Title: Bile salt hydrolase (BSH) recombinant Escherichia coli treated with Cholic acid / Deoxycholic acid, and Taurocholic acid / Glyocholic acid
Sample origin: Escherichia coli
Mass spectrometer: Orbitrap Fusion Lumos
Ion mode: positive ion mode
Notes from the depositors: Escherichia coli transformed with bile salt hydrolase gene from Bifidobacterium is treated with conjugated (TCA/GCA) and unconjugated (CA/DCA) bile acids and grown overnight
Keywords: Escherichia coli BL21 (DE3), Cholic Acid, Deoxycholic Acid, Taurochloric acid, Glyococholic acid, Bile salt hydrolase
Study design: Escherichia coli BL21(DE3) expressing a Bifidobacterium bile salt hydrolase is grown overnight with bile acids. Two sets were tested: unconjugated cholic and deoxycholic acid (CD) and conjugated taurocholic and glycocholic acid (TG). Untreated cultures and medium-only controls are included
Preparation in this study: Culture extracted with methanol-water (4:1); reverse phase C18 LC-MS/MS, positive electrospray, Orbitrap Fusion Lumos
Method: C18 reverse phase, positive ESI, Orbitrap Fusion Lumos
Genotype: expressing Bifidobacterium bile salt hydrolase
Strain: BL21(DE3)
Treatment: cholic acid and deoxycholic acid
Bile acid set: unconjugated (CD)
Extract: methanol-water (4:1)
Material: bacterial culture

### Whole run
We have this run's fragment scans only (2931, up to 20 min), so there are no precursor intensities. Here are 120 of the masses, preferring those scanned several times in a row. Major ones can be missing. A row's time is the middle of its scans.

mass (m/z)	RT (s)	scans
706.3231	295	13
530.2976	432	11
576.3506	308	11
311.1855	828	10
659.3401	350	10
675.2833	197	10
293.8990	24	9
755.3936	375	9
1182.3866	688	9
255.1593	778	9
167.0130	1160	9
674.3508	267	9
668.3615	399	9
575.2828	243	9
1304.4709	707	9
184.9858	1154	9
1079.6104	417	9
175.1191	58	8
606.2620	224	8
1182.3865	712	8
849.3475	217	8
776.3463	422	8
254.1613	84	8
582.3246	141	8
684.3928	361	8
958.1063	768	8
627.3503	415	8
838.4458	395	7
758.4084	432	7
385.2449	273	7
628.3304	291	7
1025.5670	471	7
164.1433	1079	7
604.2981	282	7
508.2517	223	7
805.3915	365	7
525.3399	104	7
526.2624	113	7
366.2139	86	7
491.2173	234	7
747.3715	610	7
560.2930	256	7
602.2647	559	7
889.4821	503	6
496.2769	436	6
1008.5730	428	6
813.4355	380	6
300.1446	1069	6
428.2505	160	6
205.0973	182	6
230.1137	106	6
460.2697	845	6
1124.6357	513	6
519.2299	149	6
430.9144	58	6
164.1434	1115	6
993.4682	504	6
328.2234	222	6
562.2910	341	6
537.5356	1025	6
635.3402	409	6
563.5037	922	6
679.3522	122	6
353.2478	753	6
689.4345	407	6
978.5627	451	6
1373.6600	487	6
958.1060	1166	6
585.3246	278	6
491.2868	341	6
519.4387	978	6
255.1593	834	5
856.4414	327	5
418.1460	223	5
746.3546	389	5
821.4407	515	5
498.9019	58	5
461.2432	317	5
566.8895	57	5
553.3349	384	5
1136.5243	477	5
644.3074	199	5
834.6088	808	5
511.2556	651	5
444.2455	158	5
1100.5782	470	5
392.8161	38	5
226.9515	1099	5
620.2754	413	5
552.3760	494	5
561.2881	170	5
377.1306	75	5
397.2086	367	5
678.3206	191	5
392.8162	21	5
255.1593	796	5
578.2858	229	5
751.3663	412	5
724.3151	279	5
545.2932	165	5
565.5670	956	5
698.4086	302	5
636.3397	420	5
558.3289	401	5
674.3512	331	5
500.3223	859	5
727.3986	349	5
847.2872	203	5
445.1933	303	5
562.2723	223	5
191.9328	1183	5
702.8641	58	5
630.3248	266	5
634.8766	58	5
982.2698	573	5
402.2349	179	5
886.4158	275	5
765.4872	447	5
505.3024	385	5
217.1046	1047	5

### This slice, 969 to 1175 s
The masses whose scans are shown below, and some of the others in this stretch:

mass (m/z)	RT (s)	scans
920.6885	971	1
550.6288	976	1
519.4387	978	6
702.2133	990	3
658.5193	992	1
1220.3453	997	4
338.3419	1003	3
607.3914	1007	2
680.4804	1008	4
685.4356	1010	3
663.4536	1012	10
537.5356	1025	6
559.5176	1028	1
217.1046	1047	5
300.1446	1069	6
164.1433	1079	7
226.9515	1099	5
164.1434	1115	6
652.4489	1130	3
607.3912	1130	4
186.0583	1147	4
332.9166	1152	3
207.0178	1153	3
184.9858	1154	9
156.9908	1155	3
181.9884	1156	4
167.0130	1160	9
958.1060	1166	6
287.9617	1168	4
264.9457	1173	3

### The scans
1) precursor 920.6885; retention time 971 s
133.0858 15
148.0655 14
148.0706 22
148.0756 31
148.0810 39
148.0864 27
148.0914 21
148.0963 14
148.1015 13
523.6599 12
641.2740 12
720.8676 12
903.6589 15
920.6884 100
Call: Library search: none. Formula: undetermined. Losses from the precursor: NH3 to 903.6589. Small ions: 133.0858 C6H13O3+. Often a marker: 133.0858 (polyethylene glycol unit); isomers are possible.

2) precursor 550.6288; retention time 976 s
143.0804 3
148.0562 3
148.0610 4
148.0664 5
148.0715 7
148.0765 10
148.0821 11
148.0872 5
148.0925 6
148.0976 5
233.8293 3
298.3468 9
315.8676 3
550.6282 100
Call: Tentative composition C38H80N+.

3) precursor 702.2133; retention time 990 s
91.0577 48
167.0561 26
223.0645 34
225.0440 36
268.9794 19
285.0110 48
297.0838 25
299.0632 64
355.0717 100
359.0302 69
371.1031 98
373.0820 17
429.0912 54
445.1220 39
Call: Reads as siloxane background ion.

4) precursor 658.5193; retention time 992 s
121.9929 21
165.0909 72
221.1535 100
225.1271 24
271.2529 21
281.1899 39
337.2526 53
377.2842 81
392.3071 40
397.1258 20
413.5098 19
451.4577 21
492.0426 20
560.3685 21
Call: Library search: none. Formula candidates: C44H68NO3+, score 0.40. Small ions: 165.0909 C10H13O2+.

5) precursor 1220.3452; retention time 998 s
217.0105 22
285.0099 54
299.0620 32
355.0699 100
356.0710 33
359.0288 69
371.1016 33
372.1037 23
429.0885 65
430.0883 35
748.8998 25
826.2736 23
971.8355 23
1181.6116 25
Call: Reads as siloxane background ion. A better scan would help confirm this.

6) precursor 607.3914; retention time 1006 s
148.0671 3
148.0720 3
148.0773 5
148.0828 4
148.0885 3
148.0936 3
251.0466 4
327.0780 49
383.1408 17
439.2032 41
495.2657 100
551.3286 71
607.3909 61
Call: Ion C38H56O4P+, likely [M+H]+ of C38H55O4P; structure open. Likely class: Organic phosphoric acids and derivatives.
Possible structures for C38H55O4P [M+H]+ (probability):
CC(C)(C)c1ccc(OP(=O)(Oc2ccc(C(C)(C)C)cc2C(C)(C)C)Oc2ccc(C(C)(C)C)cc2C(C)(C)C)cc1 (in silico), p=15%
(2-tert-butylphenyl) bis(2,4-ditert-butylphenyl) phosphate, CC(C)(C)c1ccc(OP(=O)(Oc2ccccc2C(C)(C)C)Oc2ccc(C(C)(C)C)cc2C(C)(C)C)c(C(C)(C)C)c1, p=14%
not listed, p=71%
Peak assignments:
251.0466 C12H12O4P+
327.0780 C18H16O4P+
383.1408 C22H24O4P+
439.2032 C26H32O4P+ loss of C12H24
495.2657 C30H40O4P+ loss of C8H16
551.3286 C34H48O4P+ loss of C4H8
607.3909 C38H56O4P+ (precursor)

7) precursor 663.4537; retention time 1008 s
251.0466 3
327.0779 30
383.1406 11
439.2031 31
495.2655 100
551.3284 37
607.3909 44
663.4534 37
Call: [M+H]+ of Tris(2,4-di-tert-butylphenyl)phosphate (C42H63O4P); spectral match. CC(C)(C)c1cc(C(C)(C)C)ccc1OP(=O)(Oc1ccc(C(C)(C)C)cc1C(C)(C)C)Oc1ccc(C(C)(C)C)cc1C(C)(C)C.
Peak assignments:
383.1406 C22H24O4P+
439.2031 C26H32O4P+
495.2655 C30H40O4P+ loss of C12H24
551.3284 C34H48O4P+ loss of C8H16
607.3909 C38H56O4P+ loss of C4H8
663.4534 C42H64O4P+ (precursor)

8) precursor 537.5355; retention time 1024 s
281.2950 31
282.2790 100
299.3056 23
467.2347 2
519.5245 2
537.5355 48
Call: Likely N-[2-(hexadecanoylamino)ethyl]hexadecanamide, CCCCCCCCCCCCCCCC(=O)NCCNC(=O)CCCCCCCCCCCCCCC or a close isomer (C34H68N2O2, [M+H]+).
Peak assignments:
281.2950 C18H37N2+
282.2790 C18H36NO+
299.3056 C18H39N2O+
537.5355 C34H69N2O2+ (precursor)

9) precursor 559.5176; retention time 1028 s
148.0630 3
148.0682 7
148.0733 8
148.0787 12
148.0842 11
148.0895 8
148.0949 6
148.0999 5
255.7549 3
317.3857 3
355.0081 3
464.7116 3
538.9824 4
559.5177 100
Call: Elutes with scan 8, and the two masses fit one molecule, C34H68N2O2, as [M+H]+ there and [M+Na]+ here. So this ion is probably C34H68N2NaO2+.

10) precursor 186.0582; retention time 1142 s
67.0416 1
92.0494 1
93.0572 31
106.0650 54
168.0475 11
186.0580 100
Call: Ion C8H12NO2S+, likely [M+H]+ of C8H11NO2S; structure open. Likely class: Pyridines and derivatives.
Peak assignments:
93.0572 C6H7N+•
106.0650 C7H8N+ loss of CH4O2S
168.0475 C8H10NOS+ loss of H2O
186.0580 C8H12NO2S+ (precursor)

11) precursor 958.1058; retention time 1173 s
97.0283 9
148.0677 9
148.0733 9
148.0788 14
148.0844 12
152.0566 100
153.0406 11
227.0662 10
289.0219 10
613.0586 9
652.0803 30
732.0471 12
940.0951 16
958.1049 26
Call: Ion C28H35N9O23P3+, likely [M]+ of C28H35N9O23P3; structure open.
Peak assignments:
97.0283 C5H5O2+
152.0566 C5H6N5O+
153.0406 C5H5N4O2+
227.0662 C9H11N2O5+
289.0219 C9H10N2O7P+
940.0951 C28H33N9O22P3+ loss of H2O
958.1049 C28H35N9O23P3+ (precursor)

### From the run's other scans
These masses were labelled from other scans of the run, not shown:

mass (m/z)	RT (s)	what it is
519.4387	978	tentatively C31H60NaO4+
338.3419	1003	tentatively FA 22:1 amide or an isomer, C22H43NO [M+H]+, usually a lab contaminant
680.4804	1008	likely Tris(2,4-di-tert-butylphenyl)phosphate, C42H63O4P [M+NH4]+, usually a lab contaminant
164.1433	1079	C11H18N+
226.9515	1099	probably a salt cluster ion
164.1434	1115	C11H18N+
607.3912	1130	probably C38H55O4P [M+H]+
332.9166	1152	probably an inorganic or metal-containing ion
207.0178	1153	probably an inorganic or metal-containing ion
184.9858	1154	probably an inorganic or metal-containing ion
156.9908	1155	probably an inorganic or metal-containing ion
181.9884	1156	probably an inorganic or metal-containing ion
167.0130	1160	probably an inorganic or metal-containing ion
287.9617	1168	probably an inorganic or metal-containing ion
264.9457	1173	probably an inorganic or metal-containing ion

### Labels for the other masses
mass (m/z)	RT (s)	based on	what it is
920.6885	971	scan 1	unknown
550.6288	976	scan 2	tentatively C38H80N+
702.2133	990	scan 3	probably a siloxane background ion
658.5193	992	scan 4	unknown
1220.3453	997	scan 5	probably a siloxane background ion
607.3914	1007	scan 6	probably C38H55O4P [M+H]+
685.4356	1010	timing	probably [M+Na]+ of the molecule that gives 680.4804 (likely Tris(2,4-di-tert-butylphenyl)phosphate), usually a lab contaminant
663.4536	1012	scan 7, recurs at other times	putatively Tris(2,4-di-tert-butylphenyl)phosphate, C42H63O4P [M+H]+, usually a lab contaminant (perhaps background, or a peak's tail)
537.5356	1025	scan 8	likely N-[2-(hexadecanoylamino)ethyl]hexadecanamide or an isomer, C34H68N2O2 [M+H]+, usually a lab contaminant
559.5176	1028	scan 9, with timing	probably [M+Na]+ of the molecule that gives 537.5356 (likely N-[2-(hexadecanoylamino)ethyl]hexadecanamide or an isomer), usually a lab contaminant
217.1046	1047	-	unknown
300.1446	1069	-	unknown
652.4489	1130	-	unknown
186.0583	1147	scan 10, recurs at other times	probably C8H11NO2S [M+H]+ (perhaps background, or a peak's tail)
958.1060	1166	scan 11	probably C28H35N9O23P3 [M]+

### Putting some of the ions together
- At 1008 s, 2 masses probably come from one molecule, likely Tris(2,4-di-tert-butylphenyl)phosphate (C42H63O4P), usually a lab contaminant: 680.4804 [M+NH4]+ and 685.4356 [M+Na]+.
- At 1025 s, 2 masses probably come from one molecule, likely N-[2-(hexadecanoylamino)ethyl]hexadecanamide or an isomer (C34H68N2O2), usually a lab contaminant: 537.5356 [M+H]+ and 559.5176 [M+Na]+.